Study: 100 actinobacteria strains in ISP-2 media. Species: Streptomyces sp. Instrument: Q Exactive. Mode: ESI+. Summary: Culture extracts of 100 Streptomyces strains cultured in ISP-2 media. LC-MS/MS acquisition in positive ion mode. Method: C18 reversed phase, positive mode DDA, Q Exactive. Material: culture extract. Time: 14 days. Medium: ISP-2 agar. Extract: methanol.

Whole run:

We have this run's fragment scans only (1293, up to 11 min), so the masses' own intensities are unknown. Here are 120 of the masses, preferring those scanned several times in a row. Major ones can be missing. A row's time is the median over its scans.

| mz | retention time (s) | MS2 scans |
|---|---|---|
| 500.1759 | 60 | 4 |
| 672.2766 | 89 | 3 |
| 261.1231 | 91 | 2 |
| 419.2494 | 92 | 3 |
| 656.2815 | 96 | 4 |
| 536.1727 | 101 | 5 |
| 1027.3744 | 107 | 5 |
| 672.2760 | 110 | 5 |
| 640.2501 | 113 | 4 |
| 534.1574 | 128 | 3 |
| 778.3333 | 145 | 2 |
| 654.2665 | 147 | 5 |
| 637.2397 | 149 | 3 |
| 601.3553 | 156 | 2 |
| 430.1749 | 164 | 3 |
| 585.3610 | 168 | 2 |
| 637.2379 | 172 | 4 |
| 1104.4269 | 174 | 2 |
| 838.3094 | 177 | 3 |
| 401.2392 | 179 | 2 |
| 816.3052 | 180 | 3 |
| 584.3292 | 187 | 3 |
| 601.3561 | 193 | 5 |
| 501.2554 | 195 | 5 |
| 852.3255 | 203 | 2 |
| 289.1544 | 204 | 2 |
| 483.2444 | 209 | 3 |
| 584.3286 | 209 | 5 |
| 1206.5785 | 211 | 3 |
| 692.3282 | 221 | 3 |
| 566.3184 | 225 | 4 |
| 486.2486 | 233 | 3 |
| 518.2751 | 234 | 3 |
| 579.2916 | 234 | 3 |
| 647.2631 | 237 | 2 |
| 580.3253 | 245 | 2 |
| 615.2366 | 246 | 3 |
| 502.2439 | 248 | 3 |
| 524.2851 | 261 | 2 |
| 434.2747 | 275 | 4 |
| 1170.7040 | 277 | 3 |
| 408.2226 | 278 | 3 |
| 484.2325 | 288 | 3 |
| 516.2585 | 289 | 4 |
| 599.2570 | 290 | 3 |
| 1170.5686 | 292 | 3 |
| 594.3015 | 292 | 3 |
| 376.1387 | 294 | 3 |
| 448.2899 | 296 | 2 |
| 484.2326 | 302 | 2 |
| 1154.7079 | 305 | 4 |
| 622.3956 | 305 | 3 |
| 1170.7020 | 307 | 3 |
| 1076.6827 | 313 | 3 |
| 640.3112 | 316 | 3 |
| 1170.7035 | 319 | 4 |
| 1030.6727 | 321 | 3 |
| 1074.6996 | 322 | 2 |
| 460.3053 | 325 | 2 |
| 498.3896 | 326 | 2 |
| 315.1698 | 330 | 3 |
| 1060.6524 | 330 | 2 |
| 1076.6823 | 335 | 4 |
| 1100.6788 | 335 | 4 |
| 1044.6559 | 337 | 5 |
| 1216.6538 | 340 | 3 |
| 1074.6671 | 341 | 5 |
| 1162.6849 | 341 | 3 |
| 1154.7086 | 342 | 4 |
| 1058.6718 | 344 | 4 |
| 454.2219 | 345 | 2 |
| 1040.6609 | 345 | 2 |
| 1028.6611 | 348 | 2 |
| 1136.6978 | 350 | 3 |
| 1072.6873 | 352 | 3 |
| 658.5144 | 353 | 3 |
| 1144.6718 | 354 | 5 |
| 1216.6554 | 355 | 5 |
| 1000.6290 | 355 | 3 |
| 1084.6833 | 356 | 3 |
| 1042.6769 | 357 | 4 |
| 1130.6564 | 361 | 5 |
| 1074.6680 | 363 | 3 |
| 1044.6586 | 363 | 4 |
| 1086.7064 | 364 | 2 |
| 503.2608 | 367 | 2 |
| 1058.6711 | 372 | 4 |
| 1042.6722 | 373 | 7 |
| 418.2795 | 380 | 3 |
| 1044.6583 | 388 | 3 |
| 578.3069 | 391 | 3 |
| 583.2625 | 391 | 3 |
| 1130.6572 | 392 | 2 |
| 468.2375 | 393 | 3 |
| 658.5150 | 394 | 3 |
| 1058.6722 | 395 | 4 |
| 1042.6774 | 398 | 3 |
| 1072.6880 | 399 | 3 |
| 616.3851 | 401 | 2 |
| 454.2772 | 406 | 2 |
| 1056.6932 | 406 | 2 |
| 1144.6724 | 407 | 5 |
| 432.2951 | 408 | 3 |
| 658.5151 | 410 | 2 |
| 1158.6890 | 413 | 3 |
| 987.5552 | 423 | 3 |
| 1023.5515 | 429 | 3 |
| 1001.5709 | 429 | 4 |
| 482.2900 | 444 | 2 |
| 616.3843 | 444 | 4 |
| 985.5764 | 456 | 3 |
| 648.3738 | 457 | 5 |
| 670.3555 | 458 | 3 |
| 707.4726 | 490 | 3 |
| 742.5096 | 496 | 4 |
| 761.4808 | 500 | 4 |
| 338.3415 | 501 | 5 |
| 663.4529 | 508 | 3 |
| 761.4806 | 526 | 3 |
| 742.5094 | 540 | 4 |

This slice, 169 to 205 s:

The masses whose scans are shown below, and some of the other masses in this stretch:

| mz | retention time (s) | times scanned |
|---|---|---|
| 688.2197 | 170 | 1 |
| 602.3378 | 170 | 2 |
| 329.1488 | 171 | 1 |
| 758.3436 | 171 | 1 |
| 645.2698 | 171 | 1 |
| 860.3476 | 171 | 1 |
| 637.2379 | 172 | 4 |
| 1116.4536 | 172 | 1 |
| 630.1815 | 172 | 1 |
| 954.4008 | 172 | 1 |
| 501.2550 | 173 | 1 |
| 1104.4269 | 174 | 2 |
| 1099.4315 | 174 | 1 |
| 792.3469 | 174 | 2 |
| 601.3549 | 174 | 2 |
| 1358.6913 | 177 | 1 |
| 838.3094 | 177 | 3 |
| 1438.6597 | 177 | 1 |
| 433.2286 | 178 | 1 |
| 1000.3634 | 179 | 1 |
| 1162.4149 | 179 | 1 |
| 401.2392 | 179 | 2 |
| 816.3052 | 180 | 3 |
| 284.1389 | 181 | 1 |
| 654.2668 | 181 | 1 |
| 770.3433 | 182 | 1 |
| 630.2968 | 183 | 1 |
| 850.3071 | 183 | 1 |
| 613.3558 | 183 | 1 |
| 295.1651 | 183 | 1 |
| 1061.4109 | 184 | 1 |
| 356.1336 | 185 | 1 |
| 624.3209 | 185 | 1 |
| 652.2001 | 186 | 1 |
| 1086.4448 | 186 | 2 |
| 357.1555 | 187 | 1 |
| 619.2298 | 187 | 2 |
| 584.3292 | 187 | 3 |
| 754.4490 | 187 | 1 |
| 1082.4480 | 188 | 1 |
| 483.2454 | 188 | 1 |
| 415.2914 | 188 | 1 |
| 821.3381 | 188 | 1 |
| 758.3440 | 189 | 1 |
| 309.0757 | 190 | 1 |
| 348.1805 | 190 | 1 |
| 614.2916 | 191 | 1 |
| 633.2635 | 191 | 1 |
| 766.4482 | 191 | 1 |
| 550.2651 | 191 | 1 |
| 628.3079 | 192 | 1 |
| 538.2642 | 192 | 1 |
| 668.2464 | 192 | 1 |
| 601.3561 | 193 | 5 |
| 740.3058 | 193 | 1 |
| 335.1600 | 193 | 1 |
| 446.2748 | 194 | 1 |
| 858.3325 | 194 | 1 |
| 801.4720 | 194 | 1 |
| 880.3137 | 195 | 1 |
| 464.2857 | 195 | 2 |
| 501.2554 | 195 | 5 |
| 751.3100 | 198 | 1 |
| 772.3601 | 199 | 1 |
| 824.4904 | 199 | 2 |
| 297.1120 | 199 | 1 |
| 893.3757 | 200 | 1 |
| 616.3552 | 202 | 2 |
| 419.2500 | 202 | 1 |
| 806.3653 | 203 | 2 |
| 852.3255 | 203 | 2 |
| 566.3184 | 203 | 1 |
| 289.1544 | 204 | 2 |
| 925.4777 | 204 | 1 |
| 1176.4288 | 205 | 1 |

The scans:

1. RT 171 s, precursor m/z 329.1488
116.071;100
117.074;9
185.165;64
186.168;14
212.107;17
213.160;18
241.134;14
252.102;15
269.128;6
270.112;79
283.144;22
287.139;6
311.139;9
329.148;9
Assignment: Best ion formula, uncertain: C18H21N2O4+.
Peaks: 329.148 precursor; 311.139 C18H19N2O3+ loss of H2O; 287.139 C16H19N2O3+ loss of C2H2O; 283.144 C17H19N2O2+ loss of CH2O2; 270.112 C16H16NO3+ loss of C2H5NO; 269.128 C16H17N2O2+ loss of C2H4O2; 252.102 C16H14NO2+ loss of C2H7NO2; 241.134 C15H17N2O+ loss of C3H4O3; 212.107 C14H14NO+ loss of C4H7NO3; 116.071 C5H10NO2+

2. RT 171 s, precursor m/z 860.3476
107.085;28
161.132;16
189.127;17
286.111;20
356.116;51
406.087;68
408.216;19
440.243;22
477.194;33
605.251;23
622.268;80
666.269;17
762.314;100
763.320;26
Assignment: By mass alone: 161.132 C12H17+, 107.085 C8H11+. No confident formula. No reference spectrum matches.

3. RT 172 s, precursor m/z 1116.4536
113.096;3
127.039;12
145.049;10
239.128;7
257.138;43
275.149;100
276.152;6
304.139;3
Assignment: By mass alone: 145.049 C6H9O4+, 127.039 C6H7O3+. No confident formula. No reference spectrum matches.

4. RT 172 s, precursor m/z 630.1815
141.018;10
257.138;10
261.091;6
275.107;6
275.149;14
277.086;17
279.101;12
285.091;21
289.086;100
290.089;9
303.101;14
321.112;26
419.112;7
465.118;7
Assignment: C30H32NO14+; most likely C30H28O14 as [M+NH4]+. No structure assigned.
Peaks: 465.118 C25H21O9+ loss of C5H11NO5; 419.112 C24H19O7+; 321.112 C20H17O4+; 303.101 C20H15O3+; 289.086 C19H13O3+; 285.091 C20H13O2+; 279.101 C18H15O3+; 277.086 C18H13O3+; 275.149 C13H23O6+; 275.107 C19H15O2+; 261.091 C18H13O2+; 257.138 C13H21O5+; 141.018 C6H5O4+

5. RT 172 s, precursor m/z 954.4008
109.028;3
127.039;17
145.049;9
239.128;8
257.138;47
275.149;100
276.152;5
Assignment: By mass alone: 145.049 C6H9O4+, 127.039 C6H7O3+. No confident formula. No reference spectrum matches.

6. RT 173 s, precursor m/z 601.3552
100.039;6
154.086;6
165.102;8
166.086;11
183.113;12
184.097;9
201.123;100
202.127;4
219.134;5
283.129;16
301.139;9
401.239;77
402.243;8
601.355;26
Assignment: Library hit: deferrioxamine E; C27H48N6O9; [M+H]+; O=C1CCC(=O)N(O)CCCCCNC(=O)CCC(=O)N(O)CCCCCNC(=O)CCC(=O)N(O)CCCCCN1. Regioisomers cannot be ruled out by MS2.
Peaks: 601.355 precursor; 401.239 C18H33N4O6+; 301.139 C13H21N2O6+; 283.129 C13H19N2O5+; 219.134 C9H19N2O4+; 201.123 C9H17N2O3+; 184.097 C9H14NO3+; 183.113 C9H15N2O2+; 166.086 C9H12NO2+; 165.102 C9H13N2O+; 154.086 C8H12NO2+; 100.039 C4H6NO2+

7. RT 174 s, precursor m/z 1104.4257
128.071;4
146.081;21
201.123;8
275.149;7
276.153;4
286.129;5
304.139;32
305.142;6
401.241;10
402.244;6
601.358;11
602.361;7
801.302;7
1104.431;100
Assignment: By mass alone: 146.081 C6H12NO3+, 128.071 C6H10NO2+. No confident formula. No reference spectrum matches.

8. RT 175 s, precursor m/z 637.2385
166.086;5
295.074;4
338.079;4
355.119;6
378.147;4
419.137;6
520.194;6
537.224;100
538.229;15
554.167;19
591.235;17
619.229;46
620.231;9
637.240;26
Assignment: Formula C30H36F3N4O6P ([M+H]+), rings plus double bonds: 14. No structure assigned.
Peaks: 637.240 precursor; 619.229 C30H35F3N4O5P+ loss of H2O; 591.235 C29H35F3N4O4P+ loss of CH2O2; 554.167 C25H28F3N3O6P+ loss of C5H9N; 166.086 C9H12NO2+

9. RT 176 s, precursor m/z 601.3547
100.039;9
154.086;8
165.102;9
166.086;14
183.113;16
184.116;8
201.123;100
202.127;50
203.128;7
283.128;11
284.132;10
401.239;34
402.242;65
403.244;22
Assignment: C27H49N6O9+; most likely C27H48N6O9 as [M+H]+. No structure assigned.
Peaks: 401.239 C18H33N4O6+; 283.128 C13H19N2O5+; 201.123 C9H17N2O3+; 183.113 C9H15N2O2+; 166.086 C9H12NO2+; 165.102 C9H13N2O+; 154.086 C8H12NO2+; 100.039 C4H6NO2+
Chance of each structure for C27H48N6O9 [M+H]+: deferrioxamine E, O=C1CCC(O)=NCCCCCN(O)C(=O)CCC(O)=NCCCCCN(O)C(=O)CCC(O)=NCCCCCN1O 0.23; other 0.77

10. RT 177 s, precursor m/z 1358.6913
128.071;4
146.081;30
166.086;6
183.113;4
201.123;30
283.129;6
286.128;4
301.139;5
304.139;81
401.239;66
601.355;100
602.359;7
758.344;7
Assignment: By mass alone: 166.086 C9H12NO2+, 146.081 C6H12NO3+. No confident formula. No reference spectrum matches.

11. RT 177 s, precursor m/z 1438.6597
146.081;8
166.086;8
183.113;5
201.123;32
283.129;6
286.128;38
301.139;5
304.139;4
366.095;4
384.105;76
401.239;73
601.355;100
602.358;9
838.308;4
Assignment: By mass alone: 166.086 C9H12NO2+, 146.081 C6H12NO3+. No confident formula. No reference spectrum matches.

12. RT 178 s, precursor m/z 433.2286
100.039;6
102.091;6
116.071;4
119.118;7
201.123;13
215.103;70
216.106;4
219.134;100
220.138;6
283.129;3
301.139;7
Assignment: C18H33N4O8+; most likely C18H32N4O8 as [M+H]+. No structure assigned.
Peaks: 301.139 C13H21N2O6+ loss of C5H12N2O2; 219.134 C9H19N2O4+; 215.103 C9H15N2O4+; 201.123 C9H17N2O3+; 119.118 C5H15N2O+; 102.091 C5H12NO+; 100.039 C4H6NO2+

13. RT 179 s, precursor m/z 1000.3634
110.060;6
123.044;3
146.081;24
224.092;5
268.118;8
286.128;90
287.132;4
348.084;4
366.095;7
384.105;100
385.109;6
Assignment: By mass alone: 146.081 C6H12NO3+, 110.060 C6H8NO+. No confident formula. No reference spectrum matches.

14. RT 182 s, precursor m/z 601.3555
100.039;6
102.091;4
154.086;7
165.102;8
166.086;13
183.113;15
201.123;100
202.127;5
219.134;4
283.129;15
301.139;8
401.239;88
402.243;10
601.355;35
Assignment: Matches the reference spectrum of deferrioxamine E. Formula C27H48N6O9, ion [M+H]+, structure O=C1CCC(=O)N(O)CCCCCNC(=O)CCC(=O)N(O)CCCCCNC(=O)CCC(=O)N(O)CCCCCN1.
Peaks: 601.355 precursor; 401.239 C18H33N4O6+; 301.139 C13H21N2O6+; 283.129 C13H19N2O5+; 219.134 C9H19N2O4+; 201.123 C9H17N2O3+; 183.113 C9H15N2O2+; 166.086 C9H12NO2+; 165.102 C9H13N2O+; 154.086 C8H12NO2+; 102.091 C5H12NO+; 100.039 C4H6NO2+

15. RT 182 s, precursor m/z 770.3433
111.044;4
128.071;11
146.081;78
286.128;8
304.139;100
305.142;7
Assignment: By mass alone: 146.081 C6H12NO3+, 128.071 C6H10NO2+. No confident formula. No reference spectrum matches.

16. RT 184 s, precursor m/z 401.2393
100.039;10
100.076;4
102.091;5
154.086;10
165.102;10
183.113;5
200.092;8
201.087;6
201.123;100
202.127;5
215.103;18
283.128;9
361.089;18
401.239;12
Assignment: Ion formula C18H33N4O6+; adduct and structure open.
Peaks: 401.239 precursor; 283.128 C13H19N2O5+ loss of C5H14N2O; 215.103 C9H15N2O4+ loss of C9H18N2O2; 201.123 C9H17N2O3+; 201.087 C8H13N2O4+; 200.092 C9H14NO4+; 183.113 C9H15N2O2+; 165.102 C9H13N2O+; 154.086 C8H12NO2+; 102.091 C5H12NO+; 100.076 C5H10NO+; 100.039 C4H6NO2+

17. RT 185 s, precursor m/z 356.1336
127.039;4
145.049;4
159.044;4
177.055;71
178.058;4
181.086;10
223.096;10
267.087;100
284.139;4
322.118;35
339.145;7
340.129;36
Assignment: C16H22NO8+; most likely C16H18O8 as [M+NH4]+. No structure assigned.

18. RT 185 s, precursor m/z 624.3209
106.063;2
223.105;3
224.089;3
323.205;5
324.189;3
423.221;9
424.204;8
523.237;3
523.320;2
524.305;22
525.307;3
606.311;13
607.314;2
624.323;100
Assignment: C27H47N5NaO10+; most likely C27H47N5O10 as [M+Na]+. No structure assigned.
Peaks: 624.323 precursor; 606.311 C27H45N5NaO9+ loss of H2O; 524.305 C23H43N5NaO7+ loss of C4H4O3; 523.237 C22H36N4NaO9+ loss of C5H11NO; 424.204 C15H30N5O9+; 324.189 C14H27N3NaO4+; 224.089 C9H15NNaO4+; 223.105 C9H16N2NaO3+; 106.063 C5H9NNa+
Chance of each structure for C27H47N5O10 [M+Na]+: O=C1CCC(=O)N(O)CCCCCNC(=O)CCC(=O)N(O)CCCCCOC(=O)CCC(=O)N(O)CCCCCN1 0.46; other 0.54

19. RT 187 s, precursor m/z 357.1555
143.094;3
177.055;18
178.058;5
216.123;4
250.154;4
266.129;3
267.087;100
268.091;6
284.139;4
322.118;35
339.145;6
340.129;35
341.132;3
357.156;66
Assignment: C18H21N4O4+; most likely C18H20N4O4 as [M+H]+. No structure assigned.
Peaks: 357.156 precursor; 340.129 C18H18N3O4+ loss of NH3; 339.145 C18H19N4O3+ loss of H2O; 322.118 C18H16N3O3+ loss of H2O + NH3; 284.139 C16H18N3O2+ loss of C2H3NO2; 267.087 C14H11N4O2+ loss of C4H10O2; 177.055 C10H9O3+ loss of C8H12N4O

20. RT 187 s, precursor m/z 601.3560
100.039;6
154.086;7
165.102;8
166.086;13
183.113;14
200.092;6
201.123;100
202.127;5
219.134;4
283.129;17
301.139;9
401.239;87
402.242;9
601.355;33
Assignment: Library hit: deferrioxamine E; C27H48N6O9; [M+H]+; O=C1CCC(=O)N(O)CCCCCNC(=O)CCC(=O)N(O)CCCCCNC(=O)CCC(=O)N(O)CCCCCN1. Isomers are not excluded.
Peaks: 601.355 precursor; 401.239 C18H33N4O6+; 301.139 C13H21N2O6+; 283.129 C13H19N2O5+; 219.134 C9H19N2O4+; 201.123 C9H17N2O3+; 183.113 C9H15N2O2+; 166.086 C9H12NO2+; 165.102 C9H13N2O+; 154.086 C8H12NO2+; 100.039 C4H6NO2+

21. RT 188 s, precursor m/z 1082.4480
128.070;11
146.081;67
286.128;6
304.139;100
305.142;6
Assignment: By mass alone: 146.081 C6H12NO3+, 128.070 C6H10NO2+. No confident formula. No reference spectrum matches.

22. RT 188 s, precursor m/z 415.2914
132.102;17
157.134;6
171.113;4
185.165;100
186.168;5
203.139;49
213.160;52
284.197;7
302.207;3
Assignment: C20H39N4O5+; most likely C20H38N4O5 as [M+H]+. No structure assigned. Likely class: Polypeptides.
Peaks: 284.197 C14H26N3O3+ loss of C6H13NO2; 213.160 C11H21N2O2+; 203.139 C9H19N2O3+; 185.165 C10H21N2O+; 171.113 C8H15N2O2+; 157.134 C8H17N2O+; 132.102 C6H14NO2+
Chance of each structure for C20H38N4O5 [M+H]+: CC(C)CC(NC(=O)C(C)NC(=O)C(CC(C)C)NC(=O)C(N)C(C)C)C(=O)O 0.04; CCC(C)C(N)C(=O)NC(C(=O)NC(C)C(=O)NC(CC(C)C)C(=O)O)C(C)C (in silico) 0.03; CC(C)CC(N)C(=O)NC(C(=O)NC(C)C(=O)NC(CC(C)C)C(=O)O)C(C)C (in silico) 0.03; CCC(C)C(N)C(=O)NC(C(=O)NC(C)C(=O)NC(C(=O)O)C(C)CC)C(C)C (in silico) 0.03; other 0.87

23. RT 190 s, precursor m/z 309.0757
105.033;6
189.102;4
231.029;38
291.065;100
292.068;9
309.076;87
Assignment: Ion formula C18H13O5+; adduct and structure open.
Peaks: 309.076 precursor; 291.065 C18H11O4+ loss of H2O; 231.029 C12H7O5+ loss of C6H6; 105.033 C7H5O+

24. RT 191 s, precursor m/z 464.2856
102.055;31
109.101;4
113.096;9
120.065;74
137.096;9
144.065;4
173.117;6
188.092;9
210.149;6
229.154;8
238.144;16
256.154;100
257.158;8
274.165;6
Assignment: Ranked ion formulas (unconfirmed): C22H42NO9+, score 0.65. If C22H42NO9+: peaks explained: 274.165 C13H24NO5+, 256.154 C13H22NO4+, 238.144 C13H20NO3+, 210.149 C12H20NO2+, 188.092 C8H14NO4+, 173.117 C9H17O3+, 137.096 C9H13O+, 113.096 C7H13O+, 109.101 C8H13+. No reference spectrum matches.

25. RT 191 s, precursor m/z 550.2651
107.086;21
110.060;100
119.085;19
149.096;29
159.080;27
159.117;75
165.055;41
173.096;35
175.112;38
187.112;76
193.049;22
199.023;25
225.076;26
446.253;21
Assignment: Ranked ion formulas (unconfirmed): C28H40NO10+, score 0.52. If right, neutral C28H36O10, [M+NH4]+. If C28H40NO10+: peaks explained: 446.253 C25H36NO6+, 225.076 C11H13O5+, 199.023 C8H7O6+, 193.049 C10H9O4+, 187.112 C13H15O+, 175.112 C12H15O+, 173.096 C12H13O+, 165.055 C9H9O3+, 159.117 C12H15+, 159.080 C11H11O+, 149.096 C10H13O+, 119.085 C9H11+, 107.086 C8H11+. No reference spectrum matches.

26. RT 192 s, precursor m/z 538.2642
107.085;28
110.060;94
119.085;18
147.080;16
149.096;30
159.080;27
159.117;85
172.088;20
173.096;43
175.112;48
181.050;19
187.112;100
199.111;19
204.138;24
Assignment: Ion formula C27H40NO10+; adduct and structure open.
Peaks: 204.138 C13H18NO+; 199.111 C14H15O+; 187.112 C13H15O+; 181.050 C9H9O4+; 175.112 C12H15O+; 173.096 C12H13O+; 172.088 C12H12O+•; 159.117 C12H15+; 159.080 C11H11O+; 149.096 C10H13O+; 147.080 C10H11O+; 119.085 C9H11+; 110.060 C6H8NO+; 107.085 C8H11+

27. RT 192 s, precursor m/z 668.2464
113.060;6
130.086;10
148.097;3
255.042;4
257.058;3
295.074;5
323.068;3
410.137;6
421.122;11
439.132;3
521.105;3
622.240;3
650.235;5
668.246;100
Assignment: Formula C31H34FN7O9 ([M+H]+), rings plus double bonds: 18. No structure assigned.
Peaks: 668.246 precursor; 650.235 C31H33FN7O8+ loss of H2O; 622.240 C30H33FN7O7+ loss of CH2O2; 521.105 C23H17N6O9+ loss of C8H18FN; 295.074 C14H8FN6O+; 148.097 C6H14NO3+; 130.086 C6H12NO2+; 113.060 C6H9O2+

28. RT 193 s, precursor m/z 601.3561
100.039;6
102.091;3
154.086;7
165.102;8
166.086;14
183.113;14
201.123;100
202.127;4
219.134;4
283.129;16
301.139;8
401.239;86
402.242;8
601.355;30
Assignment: Putatively deferrioxamine E (C27H48N6O9, [M+H]+): O=C1CCC(=O)N(O)CCCCCNC(=O)CCC(=O)N(O)CCCCCNC(=O)CCC(=O)N(O)CCCCCN1.
Peaks: 601.355 precursor; 401.239 C18H33N4O6+; 301.139 C13H21N2O6+; 283.129 C13H19N2O5+; 219.134 C9H19N2O4+; 201.123 C9H17N2O3+; 183.113 C9H15N2O2+; 166.086 C9H12NO2+; 165.102 C9H13N2O+; 154.086 C8H12NO2+; 102.091 C5H12NO+; 100.039 C4H6NO2+

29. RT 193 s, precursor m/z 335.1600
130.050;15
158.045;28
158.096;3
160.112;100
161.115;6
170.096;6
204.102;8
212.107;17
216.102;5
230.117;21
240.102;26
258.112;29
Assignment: Ion formula C17H23N2O5+; adduct and structure open.
Peaks: 258.112 C15H16NO3+ loss of C2H7NO2; 240.102 C15H14NO2+; 230.117 C14H16NO2+ loss of C3H7NO3; 216.102 C13H14NO2+ loss of C4H9NO3; 212.107 C14H14NO+ loss of C3H9NO4; 204.102 C12H14NO2+ loss of C5H9NO3; 170.096 C12H12N+ loss of C5H11NO5; 160.112 C11H14N+ loss of C6H9NO5; 158.045 C6H8NO4+ loss of C11H15NO; 130.050 C5H8NO3+

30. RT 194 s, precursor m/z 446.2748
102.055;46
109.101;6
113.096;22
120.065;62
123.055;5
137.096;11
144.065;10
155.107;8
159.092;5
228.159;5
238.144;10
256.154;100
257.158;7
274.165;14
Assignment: Ranked ion formulas (unconfirmed): C22H40NO8+, score 0.63. If C22H40NO8+: fragment formulas: 274.165 C13H24NO5+, 256.154 C13H22NO4+, 238.144 C13H20NO3+, 228.159 C12H22NO3+, 155.107 C9H15O2+, 137.096 C9H13O+, 113.096 C7H13O+, 109.101 C8H13+. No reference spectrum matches.

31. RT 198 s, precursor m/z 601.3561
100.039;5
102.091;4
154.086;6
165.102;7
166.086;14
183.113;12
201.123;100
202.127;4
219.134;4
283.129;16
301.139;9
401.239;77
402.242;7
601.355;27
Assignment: Putatively deferrioxamine E (C27H48N6O9, [M+H]+): O=C1CCC(=O)N(O)CCCCCNC(=O)CCC(=O)N(O)CCCCCNC(=O)CCC(=O)N(O)CCCCCN1.
Peaks: 601.355 precursor; 401.239 C18H33N4O6+; 301.139 C13H21N2O6+; 283.129 C13H19N2O5+; 219.134 C9H19N2O4+; 201.123 C9H17N2O3+; 183.113 C9H15N2O2+; 166.086 C9H12NO2+; 165.102 C9H13N2O+; 154.086 C8H12NO2+; 102.091 C5H12NO+; 100.039 C4H6NO2+

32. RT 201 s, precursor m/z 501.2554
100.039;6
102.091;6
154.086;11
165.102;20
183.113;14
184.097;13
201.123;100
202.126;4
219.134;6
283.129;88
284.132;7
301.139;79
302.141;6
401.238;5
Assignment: C22H37N4O9+; most likely C22H36N4O9 as [M+H]+. No structure assigned.
Peaks: 401.238 C18H33N4O6+ loss of C4H4O3; 301.139 C13H21N2O6+; 283.129 C13H19N2O5+; 219.134 C9H19N2O4+; 201.123 C9H17N2O3+; 184.097 C9H14NO3+; 183.113 C9H15N2O2+; 165.102 C9H13N2O+; 154.086 C8H12NO2+; 102.091 C5H12NO+; 100.039 C4H6NO2+
Chance of each structure for C22H36N4O9 [M+H]+: O=C1CCC(=O)OC(=O)CCC(=O)N(O)CCCCCNC(=O)CCC(=O)N(O)CCCCCN1 (in silico) 0.17; other 0.83

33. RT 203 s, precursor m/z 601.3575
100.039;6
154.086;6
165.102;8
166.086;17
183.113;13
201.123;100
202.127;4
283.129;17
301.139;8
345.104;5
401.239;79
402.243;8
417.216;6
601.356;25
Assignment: [M+H]+, C27H48N6O9, O=C1CCC(=O)N(O)CCCCCNC(=O)CCC(=O)N(O)CCCCCNC(=O)CCC(=O)N(O)CCCCCN1, deferrioxamine E [level 2].
Peaks: 601.356 precursor; 401.239 C18H33N4O6+; 301.139 C13H21N2O6+; 283.129 C13H19N2O5+; 201.123 C9H17N2O3+; 183.113 C9H15N2O2+; 166.086 C9H12NO2+; 165.102 C9H13N2O+; 154.086 C8H12NO2+; 100.039 C4H6NO2+

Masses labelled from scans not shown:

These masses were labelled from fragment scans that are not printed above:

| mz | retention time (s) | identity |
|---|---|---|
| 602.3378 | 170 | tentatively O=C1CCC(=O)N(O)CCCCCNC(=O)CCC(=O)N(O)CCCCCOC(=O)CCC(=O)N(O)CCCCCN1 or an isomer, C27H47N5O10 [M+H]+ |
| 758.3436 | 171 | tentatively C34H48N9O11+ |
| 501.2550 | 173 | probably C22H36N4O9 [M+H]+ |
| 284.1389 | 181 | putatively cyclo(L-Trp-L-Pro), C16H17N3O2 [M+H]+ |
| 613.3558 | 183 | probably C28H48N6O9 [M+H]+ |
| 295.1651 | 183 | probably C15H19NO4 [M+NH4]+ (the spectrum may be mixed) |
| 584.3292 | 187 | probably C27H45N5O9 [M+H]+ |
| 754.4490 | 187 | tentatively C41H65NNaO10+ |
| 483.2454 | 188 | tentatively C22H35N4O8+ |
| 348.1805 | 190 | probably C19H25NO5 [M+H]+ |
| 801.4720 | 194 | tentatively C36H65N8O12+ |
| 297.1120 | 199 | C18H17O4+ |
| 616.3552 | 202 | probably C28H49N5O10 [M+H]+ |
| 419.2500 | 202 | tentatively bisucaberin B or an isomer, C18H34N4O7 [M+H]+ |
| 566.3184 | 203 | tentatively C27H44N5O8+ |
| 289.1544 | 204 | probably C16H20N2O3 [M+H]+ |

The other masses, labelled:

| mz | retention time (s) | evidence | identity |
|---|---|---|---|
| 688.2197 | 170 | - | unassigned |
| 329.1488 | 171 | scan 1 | tentatively C18H21N2O4+ |
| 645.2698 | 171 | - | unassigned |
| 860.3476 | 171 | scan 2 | unassigned |
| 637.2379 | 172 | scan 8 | probably C30H36F3N4O6P [M+H]+ |
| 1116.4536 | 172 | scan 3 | unassigned |
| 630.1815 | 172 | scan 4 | probably C30H28O14 [M+NH4]+ |
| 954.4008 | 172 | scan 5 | unassigned |
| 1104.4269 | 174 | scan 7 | unassigned |
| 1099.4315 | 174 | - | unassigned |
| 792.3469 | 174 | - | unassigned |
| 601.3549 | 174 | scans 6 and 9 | putatively deferrioxamine E, C27H48N6O9 [M+H]+ |
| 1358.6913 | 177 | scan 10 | unassigned |
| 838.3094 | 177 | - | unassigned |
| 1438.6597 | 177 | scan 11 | unassigned |
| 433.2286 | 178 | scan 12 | probably C18H32N4O8 [M+H]+ |
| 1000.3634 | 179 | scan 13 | unassigned |
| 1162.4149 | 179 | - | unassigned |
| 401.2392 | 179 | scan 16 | C18H33N4O6+ |
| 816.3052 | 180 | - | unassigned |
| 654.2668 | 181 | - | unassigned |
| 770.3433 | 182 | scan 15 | unassigned |
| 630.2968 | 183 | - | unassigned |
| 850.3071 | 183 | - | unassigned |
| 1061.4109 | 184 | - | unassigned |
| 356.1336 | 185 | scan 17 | probably C16H18O8 [M+NH4]+ |
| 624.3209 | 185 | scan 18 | probably C27H47N5O10 [M+Na]+ |
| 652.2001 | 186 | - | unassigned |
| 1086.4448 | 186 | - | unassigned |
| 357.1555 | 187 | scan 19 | probably C18H20N4O4 [M+H]+ |
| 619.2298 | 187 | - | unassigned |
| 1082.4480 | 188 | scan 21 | unassigned |
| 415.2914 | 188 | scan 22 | probably C20H38N4O5 [M+H]+ |
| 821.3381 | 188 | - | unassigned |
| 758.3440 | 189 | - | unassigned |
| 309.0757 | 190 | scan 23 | C18H13O5+ |
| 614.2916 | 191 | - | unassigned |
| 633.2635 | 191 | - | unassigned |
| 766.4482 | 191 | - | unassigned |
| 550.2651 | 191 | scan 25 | unassigned |
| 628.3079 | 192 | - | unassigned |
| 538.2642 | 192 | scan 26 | C27H40NO10+ |
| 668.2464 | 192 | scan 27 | probably C31H34FN7O9 [M+H]+ |
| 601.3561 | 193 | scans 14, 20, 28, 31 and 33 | putatively deferrioxamine E, C27H48N6O9 [M+H]+ |
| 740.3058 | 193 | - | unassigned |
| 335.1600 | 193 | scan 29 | C17H23N2O5+ |
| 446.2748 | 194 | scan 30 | unassigned |
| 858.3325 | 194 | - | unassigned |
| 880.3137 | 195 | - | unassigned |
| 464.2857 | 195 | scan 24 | unassigned |
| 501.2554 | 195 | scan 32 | probably C22H36N4O9 [M+H]+ |
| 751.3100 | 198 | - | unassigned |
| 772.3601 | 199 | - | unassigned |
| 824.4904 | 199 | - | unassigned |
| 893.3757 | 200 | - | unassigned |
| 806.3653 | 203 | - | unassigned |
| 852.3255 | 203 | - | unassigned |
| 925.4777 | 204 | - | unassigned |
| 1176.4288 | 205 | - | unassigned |